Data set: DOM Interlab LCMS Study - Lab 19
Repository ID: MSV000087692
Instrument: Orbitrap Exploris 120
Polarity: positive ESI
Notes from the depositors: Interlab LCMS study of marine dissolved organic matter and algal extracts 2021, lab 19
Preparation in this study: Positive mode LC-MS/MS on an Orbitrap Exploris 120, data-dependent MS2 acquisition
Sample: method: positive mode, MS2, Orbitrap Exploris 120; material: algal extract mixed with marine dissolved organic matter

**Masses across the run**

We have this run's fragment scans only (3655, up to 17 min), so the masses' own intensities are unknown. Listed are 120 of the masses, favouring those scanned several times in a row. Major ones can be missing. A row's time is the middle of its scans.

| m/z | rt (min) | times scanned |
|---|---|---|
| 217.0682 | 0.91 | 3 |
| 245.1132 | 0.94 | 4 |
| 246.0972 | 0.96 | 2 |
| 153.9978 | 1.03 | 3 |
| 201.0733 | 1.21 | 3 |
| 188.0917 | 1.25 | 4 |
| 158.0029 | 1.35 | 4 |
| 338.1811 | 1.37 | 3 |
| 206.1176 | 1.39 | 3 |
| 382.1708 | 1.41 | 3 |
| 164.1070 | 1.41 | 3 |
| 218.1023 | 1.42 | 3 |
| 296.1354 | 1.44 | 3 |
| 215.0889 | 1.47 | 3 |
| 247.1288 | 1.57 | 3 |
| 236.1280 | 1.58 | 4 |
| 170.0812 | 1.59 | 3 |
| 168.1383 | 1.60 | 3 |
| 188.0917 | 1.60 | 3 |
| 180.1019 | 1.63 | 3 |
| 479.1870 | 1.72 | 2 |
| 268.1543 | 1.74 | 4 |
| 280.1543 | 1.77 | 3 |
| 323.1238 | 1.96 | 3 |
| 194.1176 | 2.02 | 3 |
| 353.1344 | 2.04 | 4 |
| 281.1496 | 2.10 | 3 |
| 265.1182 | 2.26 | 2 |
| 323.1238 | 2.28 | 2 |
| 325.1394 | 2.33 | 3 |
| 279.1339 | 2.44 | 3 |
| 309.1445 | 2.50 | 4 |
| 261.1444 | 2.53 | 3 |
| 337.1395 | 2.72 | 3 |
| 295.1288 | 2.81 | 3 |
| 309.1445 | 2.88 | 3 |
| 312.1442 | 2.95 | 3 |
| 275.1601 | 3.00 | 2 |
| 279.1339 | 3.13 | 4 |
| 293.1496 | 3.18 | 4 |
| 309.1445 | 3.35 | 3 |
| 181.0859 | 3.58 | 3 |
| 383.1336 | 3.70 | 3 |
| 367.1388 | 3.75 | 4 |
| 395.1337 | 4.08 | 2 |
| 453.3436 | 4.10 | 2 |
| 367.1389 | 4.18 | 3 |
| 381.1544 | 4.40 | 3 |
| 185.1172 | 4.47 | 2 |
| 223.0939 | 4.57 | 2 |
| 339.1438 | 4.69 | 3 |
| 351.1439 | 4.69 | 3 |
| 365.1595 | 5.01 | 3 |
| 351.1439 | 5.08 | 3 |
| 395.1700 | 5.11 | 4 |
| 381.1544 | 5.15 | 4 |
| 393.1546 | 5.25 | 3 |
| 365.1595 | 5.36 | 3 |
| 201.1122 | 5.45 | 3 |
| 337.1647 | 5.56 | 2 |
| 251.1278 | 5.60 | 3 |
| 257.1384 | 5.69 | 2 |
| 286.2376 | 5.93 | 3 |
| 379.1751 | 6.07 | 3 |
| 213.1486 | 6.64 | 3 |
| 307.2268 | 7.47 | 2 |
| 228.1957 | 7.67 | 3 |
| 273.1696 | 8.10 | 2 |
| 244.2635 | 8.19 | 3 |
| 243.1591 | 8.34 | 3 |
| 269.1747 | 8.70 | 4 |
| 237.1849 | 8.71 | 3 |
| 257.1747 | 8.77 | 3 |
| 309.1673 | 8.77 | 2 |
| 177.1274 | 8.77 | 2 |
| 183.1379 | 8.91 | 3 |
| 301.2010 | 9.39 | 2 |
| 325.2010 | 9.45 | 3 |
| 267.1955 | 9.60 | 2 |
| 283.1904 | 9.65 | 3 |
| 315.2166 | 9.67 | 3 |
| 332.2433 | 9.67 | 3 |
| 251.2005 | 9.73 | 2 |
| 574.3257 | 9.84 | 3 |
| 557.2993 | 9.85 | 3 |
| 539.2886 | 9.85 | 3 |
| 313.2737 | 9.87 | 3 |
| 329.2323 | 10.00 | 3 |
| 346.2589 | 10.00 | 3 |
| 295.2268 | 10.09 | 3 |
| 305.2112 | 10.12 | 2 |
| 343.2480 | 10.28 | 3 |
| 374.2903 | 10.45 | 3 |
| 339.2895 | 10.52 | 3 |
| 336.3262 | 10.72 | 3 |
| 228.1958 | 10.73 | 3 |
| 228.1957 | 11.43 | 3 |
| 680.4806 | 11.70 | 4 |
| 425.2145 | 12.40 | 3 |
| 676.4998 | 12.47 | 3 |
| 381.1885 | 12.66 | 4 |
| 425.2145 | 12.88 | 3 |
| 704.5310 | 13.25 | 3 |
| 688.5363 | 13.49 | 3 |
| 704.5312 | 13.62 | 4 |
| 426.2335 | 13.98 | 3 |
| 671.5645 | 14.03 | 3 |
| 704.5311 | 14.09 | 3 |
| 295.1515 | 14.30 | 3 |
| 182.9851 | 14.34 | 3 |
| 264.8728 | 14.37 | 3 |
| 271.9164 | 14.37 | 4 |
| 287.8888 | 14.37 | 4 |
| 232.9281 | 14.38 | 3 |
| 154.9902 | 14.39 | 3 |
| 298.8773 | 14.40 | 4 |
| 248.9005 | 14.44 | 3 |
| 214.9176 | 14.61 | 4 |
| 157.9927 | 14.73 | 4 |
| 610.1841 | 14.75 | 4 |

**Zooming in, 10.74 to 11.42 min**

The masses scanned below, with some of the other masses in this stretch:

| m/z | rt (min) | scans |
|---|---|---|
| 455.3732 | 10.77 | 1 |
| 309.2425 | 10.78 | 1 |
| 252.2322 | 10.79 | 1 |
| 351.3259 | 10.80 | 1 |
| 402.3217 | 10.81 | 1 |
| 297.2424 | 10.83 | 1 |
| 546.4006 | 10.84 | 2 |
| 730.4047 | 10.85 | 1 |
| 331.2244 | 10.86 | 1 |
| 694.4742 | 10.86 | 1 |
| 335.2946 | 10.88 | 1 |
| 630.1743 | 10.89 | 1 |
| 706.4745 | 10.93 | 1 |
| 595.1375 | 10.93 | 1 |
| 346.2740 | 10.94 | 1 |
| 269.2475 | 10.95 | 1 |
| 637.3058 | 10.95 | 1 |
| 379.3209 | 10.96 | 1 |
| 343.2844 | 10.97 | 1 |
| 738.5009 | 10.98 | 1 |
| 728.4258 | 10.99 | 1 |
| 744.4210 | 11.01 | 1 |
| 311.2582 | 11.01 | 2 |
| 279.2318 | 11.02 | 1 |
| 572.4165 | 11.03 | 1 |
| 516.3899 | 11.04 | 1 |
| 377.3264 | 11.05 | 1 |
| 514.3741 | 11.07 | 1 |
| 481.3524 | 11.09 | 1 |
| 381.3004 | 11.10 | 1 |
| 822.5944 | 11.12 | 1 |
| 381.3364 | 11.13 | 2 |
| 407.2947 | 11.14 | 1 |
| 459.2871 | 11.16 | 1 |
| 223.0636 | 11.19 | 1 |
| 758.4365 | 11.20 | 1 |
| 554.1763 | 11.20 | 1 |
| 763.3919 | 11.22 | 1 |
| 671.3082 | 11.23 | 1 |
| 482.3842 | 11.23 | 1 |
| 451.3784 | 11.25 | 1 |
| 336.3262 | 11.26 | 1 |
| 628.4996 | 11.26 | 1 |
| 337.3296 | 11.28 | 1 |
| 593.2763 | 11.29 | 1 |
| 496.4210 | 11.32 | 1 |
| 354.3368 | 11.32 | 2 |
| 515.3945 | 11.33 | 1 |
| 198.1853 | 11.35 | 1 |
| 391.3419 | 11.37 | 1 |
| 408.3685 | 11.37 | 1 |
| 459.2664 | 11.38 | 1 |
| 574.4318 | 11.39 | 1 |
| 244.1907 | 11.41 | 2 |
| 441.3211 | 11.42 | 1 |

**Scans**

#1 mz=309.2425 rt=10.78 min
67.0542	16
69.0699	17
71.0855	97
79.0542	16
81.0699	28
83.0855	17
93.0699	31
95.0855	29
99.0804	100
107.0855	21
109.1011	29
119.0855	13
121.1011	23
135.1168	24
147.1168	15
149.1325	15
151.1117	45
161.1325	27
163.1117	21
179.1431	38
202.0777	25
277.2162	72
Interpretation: A weak lead: FA 18:3;O methyl ester, C19H32O3, [M+H]+.
Assigned peaks:
  67.0542 = C5H7+
  69.0699 = C5H9+
  71.0855 = C5H11+
  79.0542 = C6H7+
  81.0699 = C6H9+
  83.0855 = C6H11+
  93.0699 = C7H9+
  95.0855 = C7H11+
  99.0804 = C6H11O+
  107.0855 = C8H11+
  109.1011 = C8H13+
  119.0855 = C9H11+
  135.1168 = C10H15+
  147.1168 = C11H15+
  149.1325 = C11H17+
  151.1117 = C10H15O+
  161.1325 = C12H17+
  163.1117 = C11H15O+
  179.1431 = C12H19O+
  277.2162 = C18H29O2+

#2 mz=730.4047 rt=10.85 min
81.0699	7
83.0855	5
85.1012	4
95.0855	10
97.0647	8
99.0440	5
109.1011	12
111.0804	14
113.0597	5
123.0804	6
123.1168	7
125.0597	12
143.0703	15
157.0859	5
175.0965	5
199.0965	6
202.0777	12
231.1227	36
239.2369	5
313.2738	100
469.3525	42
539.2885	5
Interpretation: By mass alone: 157.0859 C8H13O3+, 143.0703 C7H11O3+, 125.0597 C7H9O2+, 123.1168 C9H15+, 111.0804 C7H11O+, 109.1011 C8H13+, 99.0440 C5H7O2+, 97.0647 C6H9O+, 95.0855 C7H11+, 83.0855 C6H11+, 81.0699 C6H9+. No confident formula. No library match.

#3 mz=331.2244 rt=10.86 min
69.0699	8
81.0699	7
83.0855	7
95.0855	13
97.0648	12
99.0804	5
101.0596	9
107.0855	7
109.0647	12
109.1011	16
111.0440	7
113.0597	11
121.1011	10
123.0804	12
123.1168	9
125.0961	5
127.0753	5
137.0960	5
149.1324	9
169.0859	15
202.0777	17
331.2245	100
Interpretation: Appears at about the same time as scan 1, and the two masses fit one molecule, C19H32O3, as [M+H]+ there and [M+Na]+ here. So this ion is probably C19H32NaO3+.
Assigned peaks:
  69.0699 = C5H9+
  81.0699 = C6H9+
  83.0855 = C6H11+
  95.0855 = C7H11+
  97.0648 = C6H9O+
  99.0804 = C6H11O+
  101.0596 = C5H9O2+
  107.0855 = C8H11+
  109.0647 = C7H9O+
  109.1011 = C8H13+
  111.0440 = C6H7O2+
  113.0597 = C6H9O2+
  123.1168 = C9H15+
  125.0961 = C8H13O+
  127.0753 = C7H11O2+
  149.1324 = C11H17+
  169.0859 = C9H13O3+
  331.2245 = C19H32NaO3+ (precursor)

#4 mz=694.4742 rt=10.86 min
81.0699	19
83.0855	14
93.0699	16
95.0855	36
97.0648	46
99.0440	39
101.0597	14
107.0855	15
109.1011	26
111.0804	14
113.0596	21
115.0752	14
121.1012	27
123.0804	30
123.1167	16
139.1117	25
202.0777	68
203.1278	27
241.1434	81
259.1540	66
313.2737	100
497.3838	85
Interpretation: By mass alone: 139.1117 C9H15O+, 123.1167 C9H15+, 115.0752 C6H11O2+, 113.0596 C6H9O2+, 111.0804 C7H11O+, 109.1011 C8H13+, 107.0855 C8H11+, 101.0597 C5H9O2+, 99.0440 C5H7O2+, 97.0648 C6H9O+, 95.0855 C7H11+, 93.0699 C7H9+, 83.0855 C6H11+, 81.0699 C6H9+. Ranked ion formulas (unconfirmed): C35H68NO12+, score 0.50. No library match.

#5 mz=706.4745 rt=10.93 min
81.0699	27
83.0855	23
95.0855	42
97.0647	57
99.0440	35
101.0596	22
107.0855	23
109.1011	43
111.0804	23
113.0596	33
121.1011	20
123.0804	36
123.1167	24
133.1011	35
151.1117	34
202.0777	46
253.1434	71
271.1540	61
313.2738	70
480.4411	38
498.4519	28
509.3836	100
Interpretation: By mass alone: 151.1117 C10H15O+, 133.1011 C10H13+, 123.1167 C9H15+, 113.0596 C6H9O2+, 111.0804 C7H11O+, 109.1011 C8H13+, 107.0855 C8H11+, 101.0596 C5H9O2+, 99.0440 C5H7O2+, 97.0647 C6H9O+, 95.0855 C7H11+, 83.0855 C6H11+, 81.0699 C6H9+. Ranked ion formulas (unconfirmed): C36H68NO12+, score 0.44. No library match.

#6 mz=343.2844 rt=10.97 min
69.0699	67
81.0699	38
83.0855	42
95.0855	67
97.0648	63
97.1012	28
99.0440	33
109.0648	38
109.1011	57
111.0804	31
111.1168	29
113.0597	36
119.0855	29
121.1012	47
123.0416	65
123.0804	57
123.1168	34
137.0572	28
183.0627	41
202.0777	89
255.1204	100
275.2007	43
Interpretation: Ion C20H39O4+, likely [M+H]+ of C20H38O4; structure open. This scan alone may not settle the call.
Assigned peaks:
  69.0699 = C5H9+
  81.0699 = C6H9+
  83.0855 = C6H11+
  95.0855 = C7H11+
  97.0648 = C6H9O+
  97.1012 = C7H13+
  99.0440 = C5H7O2+
  109.0648 = C7H9O+
  109.1011 = C8H13+
  111.0804 = C7H11O+
  111.1168 = C8H15+
  113.0597 = C6H9O2+
  119.0855 = C9H11+
  123.1168 = C9H15+

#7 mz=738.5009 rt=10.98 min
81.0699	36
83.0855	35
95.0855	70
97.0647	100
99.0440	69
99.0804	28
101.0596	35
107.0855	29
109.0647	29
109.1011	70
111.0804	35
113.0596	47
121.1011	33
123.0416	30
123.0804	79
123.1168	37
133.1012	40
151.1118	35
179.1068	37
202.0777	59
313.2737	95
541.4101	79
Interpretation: By mass alone: 151.1118 C10H15O+, 133.1012 C10H13+, 123.1168 C9H15+, 113.0596 C6H9O2+, 111.0804 C7H11O+, 109.1011 C8H13+, 109.0647 C7H9O+, 107.0855 C8H11+, 101.0596 C5H9O2+, 99.0804 C6H11O+, 99.0440 C5H7O2+, 97.0647 C6H9O+, 95.0855 C7H11+, 83.0855 C6H11+, 81.0699 C6H9+. Ranked ion formulas (unconfirmed): C37H72NO13+, score 0.47. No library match.

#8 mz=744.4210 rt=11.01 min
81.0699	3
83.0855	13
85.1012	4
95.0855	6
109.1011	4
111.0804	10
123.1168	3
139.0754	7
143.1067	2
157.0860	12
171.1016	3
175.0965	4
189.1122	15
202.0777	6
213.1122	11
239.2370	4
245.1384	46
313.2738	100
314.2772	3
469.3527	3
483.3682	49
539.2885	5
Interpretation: Ion C34H66NO14S+, likely [M+NH4]+ of C34H62O14S; structure open. Class: Glycerolipids.
Assigned peaks:
  83.0855 = C6H11+
  95.0855 = C7H11+
  111.0804 = C7H11O+
  139.0754 = C8H11O2+
  157.0860 = C8H13O3+
  189.1122 = C9H17O4+
  213.1122 = C11H17O4+
  239.2370 = C16H31O+
  245.1384 = C12H21O5+
  313.2738 = C19H37O3+
  483.3682 = C28H51O6+
  539.2885 = C25H47O10S+

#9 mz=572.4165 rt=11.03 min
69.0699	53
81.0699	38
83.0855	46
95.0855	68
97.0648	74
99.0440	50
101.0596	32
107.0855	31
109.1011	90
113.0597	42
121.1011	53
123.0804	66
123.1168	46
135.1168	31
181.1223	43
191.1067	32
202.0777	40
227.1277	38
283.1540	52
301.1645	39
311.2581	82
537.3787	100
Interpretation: Ion formula probably C31H58NO8+.
Assigned peaks:
  69.0699 = C5H9+
  81.0699 = C6H9+
  83.0855 = C6H11+
  95.0855 = C7H11+
  97.0648 = C6H9O+
  99.0440 = C5H7O2+
  101.0596 = C5H9O2+
  107.0855 = C8H11+
  109.1011 = C8H13+
  113.0597 = C6H9O2+
  123.1168 = C9H15+
  135.1168 = C10H15+
  181.1223 = C11H17O2+
  191.1067 = C12H15O2+
  227.1277 = C12H19O4+
  283.1540 = C15H23O5+
  301.1645 = C15H25O6+
  311.2581 = C19H35O3+
  537.3787 = C31H53O7+

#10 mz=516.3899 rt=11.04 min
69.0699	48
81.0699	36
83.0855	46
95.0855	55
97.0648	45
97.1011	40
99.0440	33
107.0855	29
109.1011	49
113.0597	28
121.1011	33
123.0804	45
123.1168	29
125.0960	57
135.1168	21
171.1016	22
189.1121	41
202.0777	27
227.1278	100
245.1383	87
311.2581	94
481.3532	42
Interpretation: Ion formula probably C28H54NO7+.
Assigned peaks:
  69.0699 = C5H9+
  81.0699 = C6H9+
  83.0855 = C6H11+
  95.0855 = C7H11+
  97.0648 = C6H9O+
  97.1011 = C7H13+
  99.0440 = C5H7O2+
  107.0855 = C8H11+
  109.1011 = C8H13+
  113.0597 = C6H9O2+
  123.1168 = C9H15+
  125.0960 = C8H13O+
  135.1168 = C10H15+
  171.1016 = C9H15O3+
  189.1121 = C9H17O4+
  227.1278 = C12H19O4+
  245.1383 = C12H21O5+
  311.2581 = C19H35O3+
  481.3532 = C28H49O6+

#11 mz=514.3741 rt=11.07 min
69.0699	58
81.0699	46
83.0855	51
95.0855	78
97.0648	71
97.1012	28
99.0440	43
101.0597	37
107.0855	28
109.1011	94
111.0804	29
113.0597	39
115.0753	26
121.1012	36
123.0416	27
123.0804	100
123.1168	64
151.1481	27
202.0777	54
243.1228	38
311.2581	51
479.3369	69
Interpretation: Ion formula probably C28H52NO7+.
Assigned peaks:
  69.0699 = C5H9+
  81.0699 = C6H9+
  83.0855 = C6H11+
  95.0855 = C7H11+
  97.0648 = C6H9O+
  97.1012 = C7H13+
  99.0440 = C5H7O2+
  101.0597 = C5H9O2+
  107.0855 = C8H11+
  109.1011 = C8H13+
  111.0804 = C7H11O+
  113.0597 = C6H9O2+
  115.0753 = C6H11O2+
  123.1168 = C9H15+
  151.1481 = C11H19+
  243.1228 = C12H19O5+
  311.2581 = C19H35O3+
  479.3369 = C28H47O6+

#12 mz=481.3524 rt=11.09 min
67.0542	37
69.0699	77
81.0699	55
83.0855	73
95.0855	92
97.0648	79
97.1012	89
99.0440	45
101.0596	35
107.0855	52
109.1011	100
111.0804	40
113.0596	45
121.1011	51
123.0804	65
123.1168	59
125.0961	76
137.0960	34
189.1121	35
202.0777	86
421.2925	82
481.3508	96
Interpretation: By mass alone: 125.0961 C8H13O+, 123.1168 C9H15+, 113.0596 C6H9O2+, 111.0804 C7H11O+, 109.1011 C8H13+, 107.0855 C8H11+, 101.0596 C5H9O2+, 99.0440 C5H7O2+, 97.1012 C7H13+, 97.0648 C6H9O+, 95.0855 C7H11+, 83.0855 C6H11+, 81.0699 C6H9+, 69.0699 C5H9+, 67.0542 C5H7+. No confident formula. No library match.

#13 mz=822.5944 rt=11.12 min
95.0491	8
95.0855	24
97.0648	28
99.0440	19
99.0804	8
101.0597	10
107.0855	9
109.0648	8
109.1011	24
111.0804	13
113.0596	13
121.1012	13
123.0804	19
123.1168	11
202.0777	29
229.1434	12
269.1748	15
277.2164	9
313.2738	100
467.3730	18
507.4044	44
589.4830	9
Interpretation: Ion C43H84NO13+, likely [M+NH4]+ of C43H80O13; structure open.
Assigned peaks:
  95.0491 = C6H7O+
  95.0855 = C7H11+
  97.0648 = C6H9O+
  99.0440 = C5H7O2+
  99.0804 = C6H11O+
  101.0597 = C5H9O2+
  107.0855 = C8H11+
  109.0648 = C7H9O+
  109.1011 = C8H13+
  111.0804 = C7H11O+
  113.0596 = C6H9O2+
  123.1168 = C9H15+
  229.1434 = C12H21O4+
  269.1748 = C15H25O4+
  277.2164 = C18H29O2+
  313.2738 = C19H37O3+
  467.3730 = C28H51O5+

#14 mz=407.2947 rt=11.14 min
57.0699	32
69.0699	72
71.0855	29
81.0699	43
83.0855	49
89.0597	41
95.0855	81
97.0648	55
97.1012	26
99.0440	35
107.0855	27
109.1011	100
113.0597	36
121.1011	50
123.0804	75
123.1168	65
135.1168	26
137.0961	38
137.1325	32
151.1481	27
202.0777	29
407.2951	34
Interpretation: By mass alone: 151.1481 C11H19+, 137.1325 C10H17+, 135.1168 C10H15+, 123.1168 C9H15+, 113.0597 C6H9O2+, 109.1011 C8H13+, 107.0855 C8H11+, 99.0440 C5H7O2+, 97.1012 C7H13+, 97.0648 C6H9O+, 95.0855 C7H11+, 89.0597 C4H9O2+, 83.0855 C6H11+, 81.0699 C6H9+, 71.0855 C5H11+, 69.0699 C5H9+, 57.0699 C4H9+. Commonly read as 89.0597 (polyethylene glycol unit), though other structures fit. No confident formula. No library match.

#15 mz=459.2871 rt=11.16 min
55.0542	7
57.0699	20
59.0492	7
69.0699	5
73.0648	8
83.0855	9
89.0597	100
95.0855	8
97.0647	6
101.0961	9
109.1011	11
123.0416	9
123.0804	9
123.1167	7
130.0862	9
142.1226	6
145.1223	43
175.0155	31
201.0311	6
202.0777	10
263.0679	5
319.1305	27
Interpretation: Ranked ion formulas (unconfirmed): C24H44O6P+, score 0.65. Top candidate: [M+H]+ of C24H43O6P. If C24H44O6P+: fragments: 319.1305 C14H24O6P+, 263.0679 C10H16O6P+, 201.0311 C8H10O4P+, 175.0155 C6H8O4P+, 145.1223 C8H17O2+, 123.1167 C9H15+, 109.1011 C8H13+, 101.0961 C6H13O+, 97.0647 C6H9O+, 95.0855 C7H11+, 83.0855 C6H11+, 73.0648 C4H9O+, 69.0699 C5H9+, 59.0492 C3H7O+, 57.0699 C4H9+, 55.0542 C4H7+. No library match.

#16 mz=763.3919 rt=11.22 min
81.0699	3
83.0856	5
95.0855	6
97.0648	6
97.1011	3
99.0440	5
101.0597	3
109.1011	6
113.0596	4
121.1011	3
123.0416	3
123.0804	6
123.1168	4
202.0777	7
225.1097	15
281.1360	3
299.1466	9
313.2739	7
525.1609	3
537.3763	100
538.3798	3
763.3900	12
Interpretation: Ion formula probably C35H64NaO14S+.
Assigned peaks:
  83.0856 = C6H11+
  95.0855 = C7H11+
  97.0648 = C6H9O+
  99.0440 = C5H7O2+
  109.1011 = C8H13+
  123.1168 = C9H15+
  225.1097 = C10H18NaO4+
  313.2739 = C19H37O3+
  537.3763 = C29H54NaO7+
  763.3900 = C35H64NaO14S+ (precursor)

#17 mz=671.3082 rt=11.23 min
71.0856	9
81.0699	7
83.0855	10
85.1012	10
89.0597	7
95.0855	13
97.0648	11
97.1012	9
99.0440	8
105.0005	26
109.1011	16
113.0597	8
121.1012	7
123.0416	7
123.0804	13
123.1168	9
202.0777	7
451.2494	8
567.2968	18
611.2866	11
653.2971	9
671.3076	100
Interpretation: Neutral losses: H2O to 653.2971, C2H4O2 to 611.2866. By mass alone: 123.1168 C9H15+, 113.0597 C6H9O2+, 109.1011 C8H13+, 99.0440 C5H7O2+, 97.1012 C7H13+, 97.0648 C6H9O+, 95.0855 C7H11+, 89.0597 C4H9O2+, 85.1012 C6H13+, 83.0855 C6H11+, 81.0699 C6H9+, 71.0856 C5H11+. Commonly read as 89.0597 (polyethylene glycol unit), though other structures fit. Ranked ion formulas (unconfirmed): C31H52NaO12S+, score 0.25. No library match.

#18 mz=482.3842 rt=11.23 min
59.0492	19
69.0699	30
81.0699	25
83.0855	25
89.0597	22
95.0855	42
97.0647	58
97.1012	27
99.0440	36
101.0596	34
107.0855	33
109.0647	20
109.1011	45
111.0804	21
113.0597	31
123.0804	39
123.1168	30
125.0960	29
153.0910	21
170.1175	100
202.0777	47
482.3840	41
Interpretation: By mass alone: 170.1175 C9H16NO2+, 153.0910 C9H13O2+, 125.0960 C8H13O+, 123.1168 C9H15+, 113.0597 C6H9O2+, 111.0804 C7H11O+, 109.1011 C8H13+, 109.0647 C7H9O+, 107.0855 C8H11+, 101.0596 C5H9O2+, 99.0440 C5H7O2+, 97.1012 C7H13+, 97.0647 C6H9O+, 95.0855 C7H11+, 89.0597 C4H9O2+, 83.0855 C6H11+, 81.0699 C6H9+, 69.0699 C5H9+, 59.0492 C3H7O+. Commonly read as 89.0597 (polyethylene glycol unit), though other structures fit. No confident formula. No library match.

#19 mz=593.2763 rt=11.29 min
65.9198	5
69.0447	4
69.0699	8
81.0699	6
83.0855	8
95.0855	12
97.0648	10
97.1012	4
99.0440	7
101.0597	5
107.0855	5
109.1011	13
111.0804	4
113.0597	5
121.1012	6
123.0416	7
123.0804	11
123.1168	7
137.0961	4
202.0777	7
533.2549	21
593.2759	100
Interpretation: Neutral losses: C2H4O2 to 533.2549. By mass alone: 123.1168 C9H15+, 113.0597 C6H9O2+, 111.0804 C7H11O+, 109.1011 C8H13+, 107.0855 C8H11+, 101.0597 C5H9O2+, 99.0440 C5H7O2+, 97.1012 C7H13+, 97.0648 C6H9O+, 95.0855 C7H11+, 83.0855 C6H11+, 81.0699 C6H9+, 69.0699 C5H9+, 69.0447 C3H5N2+. Ranked ion formulas (unconfirmed): C22H45N2O16+, score 0.17. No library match.

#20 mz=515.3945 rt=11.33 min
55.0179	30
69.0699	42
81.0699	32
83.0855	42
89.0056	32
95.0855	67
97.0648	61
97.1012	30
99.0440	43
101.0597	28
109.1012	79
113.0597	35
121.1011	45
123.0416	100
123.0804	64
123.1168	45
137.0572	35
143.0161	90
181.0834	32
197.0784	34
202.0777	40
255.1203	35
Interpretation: By mass alone: 123.1168 C9H15+, 113.0597 C6H9O2+, 109.1012 C8H13+, 101.0597 C5H9O2+, 99.0440 C5H7O2+, 97.1012 C7H13+, 97.0648 C6H9O+, 95.0855 C7H11+, 83.0855 C6H11+, 81.0699 C6H9+, 69.0699 C5H9+, 55.0179 C3H3O+. No confident formula. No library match.

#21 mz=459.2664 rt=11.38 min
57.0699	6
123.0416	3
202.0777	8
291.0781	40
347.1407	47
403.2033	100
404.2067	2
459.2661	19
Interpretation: Ion formula probably C27H40O4P+.
Assigned peaks:
  57.0699 = C4H9+
  291.0781 = C15H16O4P+
  347.1407 = C19H24O4P+
  403.2033 = C23H32O4P+
  459.2661 = C27H40O4P+ (precursor)

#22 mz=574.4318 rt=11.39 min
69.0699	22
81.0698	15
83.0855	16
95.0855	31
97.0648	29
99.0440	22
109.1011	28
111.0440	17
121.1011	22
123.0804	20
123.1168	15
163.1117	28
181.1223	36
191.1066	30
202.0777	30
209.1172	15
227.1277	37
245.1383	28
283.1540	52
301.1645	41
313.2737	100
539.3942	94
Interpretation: Ion formula probably C31H60NO8+.
Assigned peaks:
  69.0699 = C5H9+
  81.0698 = C6H9+
  83.0855 = C6H11+
  95.0855 = C7H11+
  97.0648 = C6H9O+
  99.0440 = C5H7O2+
  109.1011 = C8H13+
  111.0440 = C6H7O2+
  123.1168 = C9H15+
  163.1117 = C11H15O+
  181.1223 = C11H17O2+
  191.1066 = C12H15O2+
  209.1172 = C12H17O3+
  227.1277 = C12H19O4+
  245.1383 = C12H21O5+
  283.1540 = C15H23O5+
  301.1645 = C15H25O6+
  313.2737 = C19H37O3+
  539.3942 = C31H55O7+

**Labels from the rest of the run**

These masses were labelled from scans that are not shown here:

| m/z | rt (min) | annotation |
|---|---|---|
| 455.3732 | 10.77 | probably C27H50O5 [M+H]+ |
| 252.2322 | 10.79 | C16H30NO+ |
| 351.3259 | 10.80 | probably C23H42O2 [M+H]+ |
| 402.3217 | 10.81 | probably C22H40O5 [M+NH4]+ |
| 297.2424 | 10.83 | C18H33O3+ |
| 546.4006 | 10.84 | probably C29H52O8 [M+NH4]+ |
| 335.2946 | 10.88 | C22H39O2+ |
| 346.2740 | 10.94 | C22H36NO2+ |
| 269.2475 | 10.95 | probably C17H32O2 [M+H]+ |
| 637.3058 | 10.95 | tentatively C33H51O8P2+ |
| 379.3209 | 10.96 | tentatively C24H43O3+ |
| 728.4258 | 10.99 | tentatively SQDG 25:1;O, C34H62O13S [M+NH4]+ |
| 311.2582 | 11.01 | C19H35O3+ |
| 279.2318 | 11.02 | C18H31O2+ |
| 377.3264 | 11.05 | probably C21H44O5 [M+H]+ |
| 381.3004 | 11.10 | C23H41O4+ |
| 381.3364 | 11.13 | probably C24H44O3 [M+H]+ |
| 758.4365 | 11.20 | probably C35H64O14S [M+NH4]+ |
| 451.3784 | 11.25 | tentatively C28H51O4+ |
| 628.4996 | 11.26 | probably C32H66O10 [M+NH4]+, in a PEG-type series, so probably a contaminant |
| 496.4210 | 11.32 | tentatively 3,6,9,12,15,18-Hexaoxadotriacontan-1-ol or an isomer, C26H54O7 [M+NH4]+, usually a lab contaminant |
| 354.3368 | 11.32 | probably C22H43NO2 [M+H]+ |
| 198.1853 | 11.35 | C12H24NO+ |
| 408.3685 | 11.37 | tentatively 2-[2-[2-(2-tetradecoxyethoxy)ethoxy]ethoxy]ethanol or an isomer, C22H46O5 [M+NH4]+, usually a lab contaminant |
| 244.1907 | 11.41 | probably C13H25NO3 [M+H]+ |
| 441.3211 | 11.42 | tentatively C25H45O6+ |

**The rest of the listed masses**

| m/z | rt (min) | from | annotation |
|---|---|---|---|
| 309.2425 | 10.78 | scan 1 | tentatively FA 18:3;O methyl ester, C19H32O3 [M+H]+ |
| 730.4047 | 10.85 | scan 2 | unknown |
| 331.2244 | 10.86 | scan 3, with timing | probably [M+Na]+ of the molecule that gives 309.2425 (tentatively FA 18:3;O methyl ester) |
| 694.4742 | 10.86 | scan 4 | unknown |
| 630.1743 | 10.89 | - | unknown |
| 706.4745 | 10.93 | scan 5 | unknown |
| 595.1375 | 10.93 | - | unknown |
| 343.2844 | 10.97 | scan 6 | probably C20H38O4 [M+H]+ |
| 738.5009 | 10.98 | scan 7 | unknown |
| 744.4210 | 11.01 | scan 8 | probably C34H62O14S [M+NH4]+ |
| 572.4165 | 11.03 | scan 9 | tentatively C31H58NO8+ |
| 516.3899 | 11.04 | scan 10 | tentatively C28H54NO7+ |
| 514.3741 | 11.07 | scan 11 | tentatively C28H52NO7+ |
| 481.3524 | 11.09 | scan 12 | unknown |
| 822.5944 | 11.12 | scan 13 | probably C43H80O13 [M+NH4]+ |
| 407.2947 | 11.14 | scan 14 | unknown |
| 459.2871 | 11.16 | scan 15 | unknown |
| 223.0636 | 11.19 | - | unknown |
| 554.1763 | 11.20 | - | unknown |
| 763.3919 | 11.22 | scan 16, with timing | probably [M+Na]+ of the molecule that gives 758.4365 (C35H64O14S) |
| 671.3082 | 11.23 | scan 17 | unknown |
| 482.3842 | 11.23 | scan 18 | unknown |
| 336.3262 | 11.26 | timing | probably [M+H-H2O]+ of the molecule that gives 354.3368 (C22H43NO2) |
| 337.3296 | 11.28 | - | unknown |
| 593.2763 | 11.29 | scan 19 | unknown |
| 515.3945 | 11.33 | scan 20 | unknown |
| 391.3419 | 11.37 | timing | probably [M+H]+ of the molecule that gives 408.3685 (C22H46O5), usually a lab contaminant |
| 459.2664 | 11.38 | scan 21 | tentatively C27H40O4P+ |
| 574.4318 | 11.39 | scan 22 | tentatively C31H60NO8+ |

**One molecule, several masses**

- At 10.78 min, 2 masses probably come from one molecule, tentatively FA 18:3;O methyl ester (C19H32O3): 309.2425 [M+H]+ and 331.2244 [M+Na]+.
- At 11.20 min, 2 masses probably come from one molecule, C35H64O14S: 758.4365 [M+NH4]+ and 763.3919 [M+Na]+.
- At 11.32 min, 2 masses probably come from one molecule, C22H43NO2: 354.3368 [M+H]+ and 336.3262 [M+H-H2O]+.
- At 11.37 min, 2 masses probably come from one molecule, tentatively 2-[2-[2-(2-tetradecoxyethoxy)ethoxy]ethoxy]ethanol or an isomer (C22H46O5), usually a lab contaminant: 408.3685 [M+NH4]+ and 391.3419 [M+H]+.